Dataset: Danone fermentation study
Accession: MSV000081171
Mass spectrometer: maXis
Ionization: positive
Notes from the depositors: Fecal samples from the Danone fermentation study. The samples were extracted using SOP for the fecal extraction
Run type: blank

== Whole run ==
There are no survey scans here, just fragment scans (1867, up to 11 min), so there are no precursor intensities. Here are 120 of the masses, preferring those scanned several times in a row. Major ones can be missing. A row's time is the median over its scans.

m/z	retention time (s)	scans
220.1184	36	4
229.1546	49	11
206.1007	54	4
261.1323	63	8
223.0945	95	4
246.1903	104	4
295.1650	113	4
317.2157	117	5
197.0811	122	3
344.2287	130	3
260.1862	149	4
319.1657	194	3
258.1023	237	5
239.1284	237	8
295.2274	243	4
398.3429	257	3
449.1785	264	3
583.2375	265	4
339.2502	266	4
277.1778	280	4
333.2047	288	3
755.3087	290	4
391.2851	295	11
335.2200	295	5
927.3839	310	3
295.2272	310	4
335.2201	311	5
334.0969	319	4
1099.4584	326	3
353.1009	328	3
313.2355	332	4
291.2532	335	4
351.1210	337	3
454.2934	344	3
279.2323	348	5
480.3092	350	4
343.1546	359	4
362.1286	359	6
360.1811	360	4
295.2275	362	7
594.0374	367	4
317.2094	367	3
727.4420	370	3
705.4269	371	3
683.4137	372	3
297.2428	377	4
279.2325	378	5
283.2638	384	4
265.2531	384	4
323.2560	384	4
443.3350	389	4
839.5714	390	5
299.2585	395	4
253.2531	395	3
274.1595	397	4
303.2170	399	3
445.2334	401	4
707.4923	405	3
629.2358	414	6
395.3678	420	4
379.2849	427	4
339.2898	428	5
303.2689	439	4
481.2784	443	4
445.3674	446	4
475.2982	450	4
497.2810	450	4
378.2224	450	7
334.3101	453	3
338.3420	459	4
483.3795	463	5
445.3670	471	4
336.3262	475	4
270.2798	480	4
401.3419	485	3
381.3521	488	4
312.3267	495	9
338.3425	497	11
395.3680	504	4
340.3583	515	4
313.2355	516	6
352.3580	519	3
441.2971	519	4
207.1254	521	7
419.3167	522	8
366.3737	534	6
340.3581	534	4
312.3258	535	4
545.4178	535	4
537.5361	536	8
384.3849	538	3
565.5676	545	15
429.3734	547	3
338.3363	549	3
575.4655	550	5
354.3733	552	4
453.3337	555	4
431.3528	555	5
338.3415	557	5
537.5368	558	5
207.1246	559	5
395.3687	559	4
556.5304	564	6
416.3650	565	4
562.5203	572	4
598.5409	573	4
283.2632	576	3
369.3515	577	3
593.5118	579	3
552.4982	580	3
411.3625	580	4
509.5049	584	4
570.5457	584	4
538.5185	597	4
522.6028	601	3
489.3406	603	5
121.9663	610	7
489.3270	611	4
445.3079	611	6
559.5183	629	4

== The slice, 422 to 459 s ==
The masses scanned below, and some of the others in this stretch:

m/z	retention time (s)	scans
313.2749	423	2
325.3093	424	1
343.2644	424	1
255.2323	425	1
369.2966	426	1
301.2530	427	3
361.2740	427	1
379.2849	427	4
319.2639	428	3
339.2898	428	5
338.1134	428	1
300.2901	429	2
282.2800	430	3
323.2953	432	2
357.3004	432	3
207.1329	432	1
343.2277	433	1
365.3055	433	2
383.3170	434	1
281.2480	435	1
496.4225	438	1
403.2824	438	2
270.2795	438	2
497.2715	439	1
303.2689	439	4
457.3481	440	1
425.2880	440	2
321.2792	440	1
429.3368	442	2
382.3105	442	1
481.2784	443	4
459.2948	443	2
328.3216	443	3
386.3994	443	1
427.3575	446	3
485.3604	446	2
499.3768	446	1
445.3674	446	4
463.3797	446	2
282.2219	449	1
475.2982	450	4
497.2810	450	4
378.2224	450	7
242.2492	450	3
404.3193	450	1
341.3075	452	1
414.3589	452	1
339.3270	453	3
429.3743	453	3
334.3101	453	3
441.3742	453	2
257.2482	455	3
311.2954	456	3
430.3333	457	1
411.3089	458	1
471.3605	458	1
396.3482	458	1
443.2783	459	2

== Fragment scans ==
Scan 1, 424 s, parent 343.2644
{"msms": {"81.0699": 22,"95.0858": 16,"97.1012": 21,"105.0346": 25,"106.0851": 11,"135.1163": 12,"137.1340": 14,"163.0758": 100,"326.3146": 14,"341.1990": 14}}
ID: Ion formula probably C23H35O2+. (p = 0.80).
Peak formulas, by exact mass:
81.0699: C6H9+
95.0858: C7H11+
97.1012: C7H13+
105.0346: C7H5O+
137.1340: C10H17+
163.0758: C10H11O2+ loss of C13H24
Candidates for C23H34O2 [M+H]+, with the chance of each:
4-[4-(4-butylcyclohexyl)cyclohexyl]benzoic acid, CCCCC1CCC(C2CCC(c3ccc(C(=O)O)cc3)CC2)CC1, p=0.14
other, p=0.86

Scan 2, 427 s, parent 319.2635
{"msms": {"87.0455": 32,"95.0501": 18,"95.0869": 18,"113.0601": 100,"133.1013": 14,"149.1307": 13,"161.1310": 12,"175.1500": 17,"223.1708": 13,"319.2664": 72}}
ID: Ion formula C21H35O2+; adduct and structure open. (p = 0.98).
Peak formulas, by exact mass:
95.0501: C6H7O+
95.0869: C7H11+
113.0601: C6H9O2+
133.1013: C10H13+ loss of C11H22O2
223.1708: C14H23O2+ loss of C7H12
319.2664: precursor
Candidates for C21H34O2 [M+H]+, with the chance of each:
3alpha-hydroxy-5alpha-pregnan-20-one, CC(=O)C1CCC2C3CCC4CC(O)CCC4(C)C3CCC12C, p=0.33
COC(=O)C1(C)CCCC2(C)C3CCC(C(C)C)=CC3CCC12, p=0.11
CC(=O)OC1CCC2C3CCC4CCCCC4(C)C3CCC12C, p=0.08
other, p=0.48

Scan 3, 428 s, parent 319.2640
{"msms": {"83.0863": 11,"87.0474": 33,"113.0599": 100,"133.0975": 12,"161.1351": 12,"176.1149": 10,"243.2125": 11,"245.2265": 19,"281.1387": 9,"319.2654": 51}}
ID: Ion formula C21H35O2+; adduct and structure open. (p = 0.95).
Peak formulas, by exact mass:
83.0863: C6H11+
113.0599: C6H9O2+
243.2125: C18H27+ loss of C3H8O2
245.2265: C18H29+ loss of C3H6O2
319.2654: precursor
Candidates for C21H34O2 [M+H]+, with the chance of each:
3alpha-hydroxy-5alpha-pregnan-20-one, CC(=O)C1CCC2C3CCC4CC(O)CCC4(C)C3CCC12C, p=0.33
C=CCC(=CCCC(=CC(=O)OCC)C(C)C)CCC=C(C)C, p=0.04
other, p=0.63

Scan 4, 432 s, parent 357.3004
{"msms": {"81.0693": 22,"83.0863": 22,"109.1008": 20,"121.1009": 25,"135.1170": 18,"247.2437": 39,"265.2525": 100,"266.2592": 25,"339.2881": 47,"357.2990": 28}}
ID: Likely formula C21H40O4 ([M+H]+, ion C21H41O4+). (p = 0.95). Likely class: Glycerolipids.
Peak formulas, by exact mass:
81.0693: C6H9+
83.0863: C6H11+
109.1008: C8H13+
121.1009: C9H13+
135.1170: C10H15+
247.2437: C18H31+
265.2525: C18H33O+ loss of C3H8O3
357.2990: precursor

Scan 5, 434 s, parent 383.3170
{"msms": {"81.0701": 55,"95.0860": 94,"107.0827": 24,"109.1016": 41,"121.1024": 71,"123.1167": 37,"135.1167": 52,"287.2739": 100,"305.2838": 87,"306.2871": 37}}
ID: Likely formula C23H42O4 ([M+H]+, ion C23H43O4+). (p = 0.93). Likely class: Fatty Acyls.
Peak formulas, by exact mass:
81.0701: C6H9+
95.0860: C7H11+
109.1016: C8H13+
121.1024: C9H13+
123.1167: C9H15+
135.1167: C10H15+
287.2739: C21H35+
305.2838: C21H37O+ loss of C2H6O3
Candidates for C23H42O4 [M+H]+, with the chance of each:
2,4-dihydroxyhenicosa-12,15-dienyl acetate, CCCCCC=CCC=CCCCCCCCC(O)CC(O)COC(C)=O, p=0.37
other, p=0.63

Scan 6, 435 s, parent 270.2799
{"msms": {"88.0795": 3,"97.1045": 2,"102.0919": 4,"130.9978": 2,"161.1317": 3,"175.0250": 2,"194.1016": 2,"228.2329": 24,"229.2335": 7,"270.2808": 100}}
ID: Likely formula C17H35NO ([M+H]+, ion C17H36NO+). (p = 0.92).
Peak formulas, by exact mass:
102.0919: C5H12NO+ loss of C12H24
228.2329: C14H30NO+ loss of C3H6
270.2808: precursor

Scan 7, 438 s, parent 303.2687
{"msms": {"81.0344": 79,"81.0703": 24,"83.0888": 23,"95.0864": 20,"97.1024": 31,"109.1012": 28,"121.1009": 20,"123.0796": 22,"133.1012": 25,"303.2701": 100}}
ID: Ion formula C21H35O+; adduct and structure open. (p = 1.00).
Peak formulas, by exact mass:
81.0344: C5H5O+
81.0703: C6H9+
95.0864: C7H11+
97.1024: C7H13+
109.1012: C8H13+ loss of C13H22O
121.1009: C9H13+ loss of C12H22O
133.1012: C10H13+ loss of C11H22O
303.2701: precursor
Candidates for C21H34O [M+H]+, with the chance of each:
2-[(8Z,11Z)-heptadeca-8,11-dienyl]furan, CCCCCC=CCC=CCCCCCCCc1ccco1, p=0.11
other, p=0.89

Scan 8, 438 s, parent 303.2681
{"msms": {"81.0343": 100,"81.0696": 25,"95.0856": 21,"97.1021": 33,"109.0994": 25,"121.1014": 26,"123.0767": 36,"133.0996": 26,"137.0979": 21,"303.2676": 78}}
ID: Ion formula C21H35O+; adduct and structure open. (p = 1.00).
Peak formulas, by exact mass:
81.0343: C5H5O+
81.0696: C6H9+
95.0856: C7H11+
97.1021: C7H13+
121.1014: C9H13+ loss of C12H22O
303.2676: precursor

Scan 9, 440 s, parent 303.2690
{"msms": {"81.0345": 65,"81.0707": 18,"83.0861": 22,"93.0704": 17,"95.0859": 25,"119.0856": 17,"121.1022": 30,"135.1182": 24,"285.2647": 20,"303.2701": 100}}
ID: Ion formula C21H35O+; adduct and structure open. (p = 1.00).
Peak formulas, by exact mass:
81.0345: C5H5O+
81.0707: C6H9+
83.0861: C6H11+
93.0704: C7H9+
95.0859: C7H11+
119.0856: C9H11+ loss of C12H24O
121.1022: C9H13+ loss of C12H22O
135.1182: C10H15+ loss of C11H20O
303.2701: precursor
Candidates for C21H34O [M+H]+, with the chance of each:
2-[(8Z,11Z)-heptadeca-8,11-dienyl]furan, CCCCCC=CCC=CCCCCCCCc1ccco1, p=0.11
other, p=0.89

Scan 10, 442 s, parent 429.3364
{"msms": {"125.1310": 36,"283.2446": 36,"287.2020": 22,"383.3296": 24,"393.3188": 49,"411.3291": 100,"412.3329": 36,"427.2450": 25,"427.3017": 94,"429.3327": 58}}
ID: Formula: undetermined. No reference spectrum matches.

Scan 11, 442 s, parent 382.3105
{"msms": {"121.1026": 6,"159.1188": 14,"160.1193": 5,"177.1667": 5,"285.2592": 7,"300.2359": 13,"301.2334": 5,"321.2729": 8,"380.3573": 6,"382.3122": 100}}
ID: Small ions: 121.1026 C9H13+. Formula: undetermined. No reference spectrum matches.

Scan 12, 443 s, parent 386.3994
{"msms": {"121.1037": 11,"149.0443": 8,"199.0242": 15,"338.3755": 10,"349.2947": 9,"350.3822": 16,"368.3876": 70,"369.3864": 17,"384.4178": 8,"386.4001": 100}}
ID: Ion formula probably C24H52NO2+.

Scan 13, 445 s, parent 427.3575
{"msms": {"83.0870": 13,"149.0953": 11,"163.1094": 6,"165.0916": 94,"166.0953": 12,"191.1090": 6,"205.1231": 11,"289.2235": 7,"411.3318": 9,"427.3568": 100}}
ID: Likely formula C29H46O2 ([M+H]+, ion C29H47O2+). (p = 0.96). Likely class: Prenol lipids.
Peak formulas, by exact mass:
165.0916: C10H13O2+
205.1231: C13H17O2+
427.3568: precursor
Candidates for C29H46O2 [M+H]+, with the chance of each:
CC(C)=CCCC(C)=CCCC(C)CCCC1(C)CCc2c(C)c(O)c(C)c(C)c2O1, p=0.31
C=CC(C(C)CCC=C(C)CCCC(C)C)C1(C)CCc2c(C)c(O)c(C)c(C)c2O1, p=0.11
Cc1c(C)c2c(c(C)c1O)CCC(C)(CCCC(C)CC=CC(C)C=CCC(C)C)O2, p=0.08
other, p=0.50

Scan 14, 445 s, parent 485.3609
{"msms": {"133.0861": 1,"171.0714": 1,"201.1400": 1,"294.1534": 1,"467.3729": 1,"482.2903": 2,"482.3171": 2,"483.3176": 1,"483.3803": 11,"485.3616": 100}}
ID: Ion formula C29H50NaO4+; adduct and structure open. This ion alone may not settle the call.

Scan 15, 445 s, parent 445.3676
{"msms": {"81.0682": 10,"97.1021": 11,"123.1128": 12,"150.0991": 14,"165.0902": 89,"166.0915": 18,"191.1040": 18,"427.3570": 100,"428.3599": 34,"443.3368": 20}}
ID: Ion formula probably C29H49O3+.

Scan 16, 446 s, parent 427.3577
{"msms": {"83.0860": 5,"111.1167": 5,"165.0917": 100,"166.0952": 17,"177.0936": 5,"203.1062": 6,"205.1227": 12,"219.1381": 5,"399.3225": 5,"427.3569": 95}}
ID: Ion formula C29H47O2+; adduct and structure open. (p = 0.94). Likely class: Prenol lipids.
Peak formulas, by exact mass:
83.0860: C6H11+
111.1167: C8H15+
165.0917: C10H13O2+
205.1227: C13H17O2+
219.1381: C14H19O2+
427.3569: precursor
Candidates for C29H46O2 [M+H]+, with the chance of each:
CC(C)=CCCC(C)=CCCC(C)CCCC1(C)CCc2c(C)c(O)c(C)c(C)c2O1, p=0.48
other, p=0.52

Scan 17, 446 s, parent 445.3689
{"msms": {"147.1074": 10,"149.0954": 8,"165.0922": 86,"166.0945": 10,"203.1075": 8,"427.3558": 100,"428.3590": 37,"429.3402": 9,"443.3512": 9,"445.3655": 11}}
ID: Ion formula C29H49O3+; adduct and structure open. This scan alone may not settle the call.

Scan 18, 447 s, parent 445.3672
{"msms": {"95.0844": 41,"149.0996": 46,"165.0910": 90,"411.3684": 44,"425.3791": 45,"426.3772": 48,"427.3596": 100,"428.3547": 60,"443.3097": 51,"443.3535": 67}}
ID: Ion formula C29H49O3+; adduct and structure open.

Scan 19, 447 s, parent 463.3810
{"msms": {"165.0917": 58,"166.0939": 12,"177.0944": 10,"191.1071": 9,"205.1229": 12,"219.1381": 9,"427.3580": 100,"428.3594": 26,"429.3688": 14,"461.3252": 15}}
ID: Ion formula probably C29H51O4+. This ion alone may not settle the call. (p = 0.52).
Peak formulas, by exact mass:
165.0917: C10H13O2+
191.1071: C12H15O2+
205.1229: C13H17O2+
219.1381: C14H19O2+
427.3580: C29H47O2+ loss of 2 H2O

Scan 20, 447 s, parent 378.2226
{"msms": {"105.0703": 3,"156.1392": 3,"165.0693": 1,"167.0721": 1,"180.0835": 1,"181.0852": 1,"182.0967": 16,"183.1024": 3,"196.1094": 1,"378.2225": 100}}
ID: Likely formula C28H27N ([M+H]+, ion C28H28N+). This scan alone may not settle the call. (p = 0.92).
Peak formulas, by exact mass:
105.0703: C8H9+
182.0967: C13H12N+ loss of C15H16
378.2225: precursor
Candidates for C28H27N [M+H]+, with the chance of each:
4-(1-phenylethyl)-N-[4-(1-phenylethyl)phenyl]aniline, CC(c1ccccc1)c1ccc(Nc2ccc(C(C)c3ccccc3)cc2)cc1, p=0.27
2-(1-phenylethyl)-N-[2-(1-phenylethyl)phenyl]aniline, CC(c1ccccc1)c1ccccc1Nc1ccccc1C(C)c1ccccc1, p=0.10
3-(1-phenylethyl)-N-[3-(1-phenylethyl)phenyl]aniline, CC(c1ccccc1)c1cccc(Nc2cccc(C(C)c3ccccc3)c2)c1, p=0.05
other, p=0.58

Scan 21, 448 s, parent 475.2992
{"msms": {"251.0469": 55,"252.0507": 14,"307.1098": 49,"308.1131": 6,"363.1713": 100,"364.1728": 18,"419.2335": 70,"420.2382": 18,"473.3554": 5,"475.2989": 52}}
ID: Ion formula C28H44O4P+; adduct and structure open. This scan alone may not settle the call.

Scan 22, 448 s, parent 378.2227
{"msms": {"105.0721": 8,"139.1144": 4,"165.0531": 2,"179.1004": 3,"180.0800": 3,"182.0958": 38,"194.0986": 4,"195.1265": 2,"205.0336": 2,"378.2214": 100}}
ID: Ion formula C28H28N+; adduct and structure open. This scan alone may not settle the call.

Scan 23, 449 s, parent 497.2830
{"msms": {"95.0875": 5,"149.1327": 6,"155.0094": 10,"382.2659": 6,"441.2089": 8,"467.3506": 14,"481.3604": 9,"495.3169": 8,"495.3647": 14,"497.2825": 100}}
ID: Ion formula probably C28H43NaO4P+. This ion alone may not settle the call.

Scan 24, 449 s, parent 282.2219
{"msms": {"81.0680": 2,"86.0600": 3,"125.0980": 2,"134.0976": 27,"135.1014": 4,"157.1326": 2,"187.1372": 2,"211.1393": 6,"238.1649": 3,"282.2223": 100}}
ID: Ion formula probably C20H28N+. (p = 0.61).
Peak formulas, by exact mass:
134.0976: C9H12N+ loss of C11H16
282.2223: precursor
Candidates for C20H27N [M+H]+, with the chance of each:
DBDPA, CC(C)(C)c1ccc(Nc2ccc(C(C)(C)C)cc2)cc1, p=0.38
other, p=0.62

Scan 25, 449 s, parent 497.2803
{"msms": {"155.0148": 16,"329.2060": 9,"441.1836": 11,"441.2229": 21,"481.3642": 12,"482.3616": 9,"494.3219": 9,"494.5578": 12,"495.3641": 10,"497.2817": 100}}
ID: Ion formula C28H43NaO4P+; adduct and structure open. This ion alone may not settle the call.

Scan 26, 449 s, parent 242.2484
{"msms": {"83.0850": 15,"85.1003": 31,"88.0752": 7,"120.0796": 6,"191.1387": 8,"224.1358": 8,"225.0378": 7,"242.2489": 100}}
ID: Small ions: 88.0752 C4H10NO+, 83.0850 C6H11+. Formula: undetermined. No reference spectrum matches.

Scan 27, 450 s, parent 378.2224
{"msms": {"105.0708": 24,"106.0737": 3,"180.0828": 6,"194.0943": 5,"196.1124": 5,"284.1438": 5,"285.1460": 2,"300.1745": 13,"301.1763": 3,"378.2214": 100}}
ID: Likely formula C28H27N ([M+H]+, ion C28H28N+). (p = 0.95). Likely class: Benzene and substituted derivatives.
Peak formulas, by exact mass:
105.0708: C8H9+
196.1124: C14H14N+ loss of C14H14
284.1438: C21H18N+ loss of C7H10
300.1745: C22H22N+ loss of C6H6
378.2214: precursor
Candidates for C28H27N [M+H]+, with the chance of each:
4-(1-phenylethyl)-N-[4-(1-phenylethyl)phenyl]aniline, CC(c1ccccc1)c1ccc(Nc2ccc(C(C)c3ccccc3)cc2)cc1, p=0.30
2-(1-phenylethyl)-N-[2-(1-phenylethyl)phenyl]aniline, CC(c1ccccc1)c1ccccc1Nc1ccccc1C(C)c1ccccc1, p=0.11
3-(1-phenylethyl)-N-[3-(1-phenylethyl)phenyl]aniline, CC(c1ccccc1)c1cccc(Nc2cccc(C(C)c3ccccc3)c2)c1, p=0.06
other, p=0.53

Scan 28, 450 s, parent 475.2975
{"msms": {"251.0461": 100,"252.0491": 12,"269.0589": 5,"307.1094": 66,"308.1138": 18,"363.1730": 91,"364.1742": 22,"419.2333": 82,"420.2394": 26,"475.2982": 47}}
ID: Ion formula C28H44O4P+; adduct and structure open. This scan alone may not settle the call.

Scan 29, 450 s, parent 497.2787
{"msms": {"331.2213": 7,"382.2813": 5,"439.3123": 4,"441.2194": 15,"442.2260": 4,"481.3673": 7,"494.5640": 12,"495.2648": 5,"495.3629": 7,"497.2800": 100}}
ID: Ion formula C28H43NaO4P+; adduct and structure open. This ion alone may not settle the call.

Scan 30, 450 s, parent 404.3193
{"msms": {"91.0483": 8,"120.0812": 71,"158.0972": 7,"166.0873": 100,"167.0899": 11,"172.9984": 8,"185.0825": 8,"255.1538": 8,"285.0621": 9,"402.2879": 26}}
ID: Small ions: 158.0972 C11H12N+, 120.0812 C8H10N+. Formula candidates: C22H46NO3S+ 0.52. The first would be C22H45NO3S as [M+H]+. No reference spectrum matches.

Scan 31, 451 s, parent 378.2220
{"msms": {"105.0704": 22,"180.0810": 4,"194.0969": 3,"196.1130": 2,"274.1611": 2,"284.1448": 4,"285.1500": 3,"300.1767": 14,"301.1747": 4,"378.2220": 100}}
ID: Likely formula C28H27N ([M+H]+, ion C28H28N+). (p = 0.95). Likely class: Benzene and substituted derivatives.
Peak formulas, by exact mass:
105.0704: C8H9+
180.0810: C13H10N+ loss of C15H18
194.0969: C14H12N+ loss of C14H16
196.1130: C14H14N+ loss of C14H14
274.1611: C20H20N+ loss of C8H8
284.1448: C21H18N+ loss of C7H10
300.1767: C22H22N+ loss of C6H6
378.2220: precursor
Candidates for C28H27N [M+H]+, with the chance of each:
4-(1-phenylethyl)-N-[4-(1-phenylethyl)phenyl]aniline, CC(c1ccccc1)c1ccc(Nc2ccc(C(C)c3ccccc3)cc2)cc1, p=0.30
2-(1-phenylethyl)-N-[2-(1-phenylethyl)phenyl]aniline, CC(c1ccccc1)c1ccccc1Nc1ccccc1C(C)c1ccccc1, p=0.11
3-(1-phenylethyl)-N-[3-(1-phenylethyl)phenyl]aniline, CC(c1ccccc1)c1cccc(Nc2cccc(C(C)c3ccccc3)c2)c1, p=0.06
other, p=0.53

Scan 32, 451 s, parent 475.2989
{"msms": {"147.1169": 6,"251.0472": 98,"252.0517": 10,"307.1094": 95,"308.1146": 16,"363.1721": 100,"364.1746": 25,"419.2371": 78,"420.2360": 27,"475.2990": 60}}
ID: Likely formula C28H43O4P ([M+H]+, ion C28H44O4P+). (p = 0.88). Likely class: Organic phosphoric acids and derivatives.
Peak formulas, by exact mass:
147.1169: C11H15+
251.0472: C12H12O4P+
307.1094: C16H20O4P+ loss of C12H24
363.1721: C20H28O4P+ loss of C8H16
419.2371: C24H36O4P+ loss of C4H8
475.2990: precursor

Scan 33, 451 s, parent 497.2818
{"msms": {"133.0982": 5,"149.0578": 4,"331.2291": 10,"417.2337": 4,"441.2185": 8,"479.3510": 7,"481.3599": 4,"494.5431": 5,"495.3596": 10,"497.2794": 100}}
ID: Elutes with scan 32, and the two masses fit one molecule, C28H43O4P, as [M+H]+ there and [M+Na]+ here. That would make the ion C28H43NaO4P+.

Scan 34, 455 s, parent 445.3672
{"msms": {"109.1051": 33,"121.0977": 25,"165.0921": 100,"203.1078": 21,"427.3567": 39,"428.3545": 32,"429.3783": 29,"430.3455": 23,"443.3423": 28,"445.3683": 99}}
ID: Ion formula probably C29H49O3+.

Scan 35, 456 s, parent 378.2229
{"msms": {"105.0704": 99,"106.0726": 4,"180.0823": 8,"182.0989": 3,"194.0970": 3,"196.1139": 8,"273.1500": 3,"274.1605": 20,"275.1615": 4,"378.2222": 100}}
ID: Likely formula C28H27N ([M+H]+, ion C28H28N+). (p = 0.97). Likely class: Benzene and substituted derivatives.
Peak formulas, by exact mass:
105.0704: C8H9+
180.0823: C13H10N+ loss of C15H18
196.1139: C14H14N+ loss of C14H14
274.1605: C20H20N+ loss of C8H8
378.2222: precursor
Candidates for C28H27N [M+H]+, with the chance of each:
4-(1-phenylethyl)-N-[4-(1-phenylethyl)phenyl]aniline, CC(c1ccccc1)c1ccc(Nc2ccc(C(C)c3ccccc3)cc2)cc1, p=0.30
2-(1-phenylethyl)-N-[2-(1-phenylethyl)phenyl]aniline, CC(c1ccccc1)c1ccccc1Nc1ccccc1C(C)c1ccccc1, p=0.11
3-(1-phenylethyl)-N-[3-(1-phenylethyl)phenyl]aniline, CC(c1ccccc1)c1cccc(Nc2cccc(C(C)c3ccccc3)c2)c1, p=0.06
other, p=0.53

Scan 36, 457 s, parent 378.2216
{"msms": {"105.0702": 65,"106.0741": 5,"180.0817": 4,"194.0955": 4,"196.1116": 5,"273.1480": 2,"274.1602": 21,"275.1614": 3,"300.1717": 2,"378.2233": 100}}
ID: Small ions: 105.0702 C8H9+. Formula candidates: C20H32N3O2S+ 0.20; C18H37NO3PS+ 0.08. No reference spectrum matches.

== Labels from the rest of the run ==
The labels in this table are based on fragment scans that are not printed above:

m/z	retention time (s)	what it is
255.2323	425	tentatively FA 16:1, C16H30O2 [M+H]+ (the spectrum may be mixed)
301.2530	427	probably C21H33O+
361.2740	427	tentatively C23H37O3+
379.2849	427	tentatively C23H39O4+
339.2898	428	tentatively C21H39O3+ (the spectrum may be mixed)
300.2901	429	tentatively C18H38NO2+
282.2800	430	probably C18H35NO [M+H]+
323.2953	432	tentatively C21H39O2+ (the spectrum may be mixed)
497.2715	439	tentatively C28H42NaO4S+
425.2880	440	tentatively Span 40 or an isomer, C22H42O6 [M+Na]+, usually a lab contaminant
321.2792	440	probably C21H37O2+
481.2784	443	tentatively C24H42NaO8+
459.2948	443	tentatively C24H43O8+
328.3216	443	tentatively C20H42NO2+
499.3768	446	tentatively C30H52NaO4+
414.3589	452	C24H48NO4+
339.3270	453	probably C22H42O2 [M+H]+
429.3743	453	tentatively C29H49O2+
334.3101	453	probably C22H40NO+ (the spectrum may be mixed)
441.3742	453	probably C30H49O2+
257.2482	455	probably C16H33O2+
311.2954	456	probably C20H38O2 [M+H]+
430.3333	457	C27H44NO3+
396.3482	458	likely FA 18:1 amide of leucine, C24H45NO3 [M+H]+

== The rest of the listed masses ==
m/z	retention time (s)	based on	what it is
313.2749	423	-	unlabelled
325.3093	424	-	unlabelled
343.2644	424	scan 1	tentatively C23H35O2+
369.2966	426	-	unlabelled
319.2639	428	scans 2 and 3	C21H35O2+
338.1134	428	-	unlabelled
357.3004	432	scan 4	probably C21H40O4 [M+H]+
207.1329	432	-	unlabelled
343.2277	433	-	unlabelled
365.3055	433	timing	probably [M+H-H2O]+ of the molecule that gives 383.3170 (C23H42O4)
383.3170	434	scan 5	probably C23H42O4 [M+H]+
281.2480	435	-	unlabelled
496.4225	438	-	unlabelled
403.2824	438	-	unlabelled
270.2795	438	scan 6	probably C17H35NO [M+H]+
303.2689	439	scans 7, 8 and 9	C21H35O+
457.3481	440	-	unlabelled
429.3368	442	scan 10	unlabelled
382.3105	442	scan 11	unlabelled
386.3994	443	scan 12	tentatively C24H52NO2+
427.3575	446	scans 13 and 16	probably C29H46O2 [M+H]+
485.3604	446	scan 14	probably C29H50NaO4+
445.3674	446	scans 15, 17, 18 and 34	tentatively C29H49O3+
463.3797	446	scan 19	tentatively C29H51O4+
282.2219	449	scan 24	tentatively C20H28N+
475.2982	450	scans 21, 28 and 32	probably C28H43O4P [M+H]+
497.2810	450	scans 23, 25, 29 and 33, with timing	probably [M+Na]+ of the molecule that gives 475.2982 (C28H43O4P)
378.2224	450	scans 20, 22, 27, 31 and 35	probably C28H27N [M+H]+
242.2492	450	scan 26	unlabelled
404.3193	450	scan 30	unlabelled
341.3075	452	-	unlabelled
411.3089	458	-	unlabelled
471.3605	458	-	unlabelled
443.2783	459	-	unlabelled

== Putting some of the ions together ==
- At 434 s, 2 masses probably come from one molecule, C23H42O4: 383.3170 [M+H]+ and 365.3055 [M+H-H2O]+.
- At 450 s, 2 masses probably come from one molecule, C28H43O4P: 475.2982 [M+H]+ and 497.2810 [M+Na]+.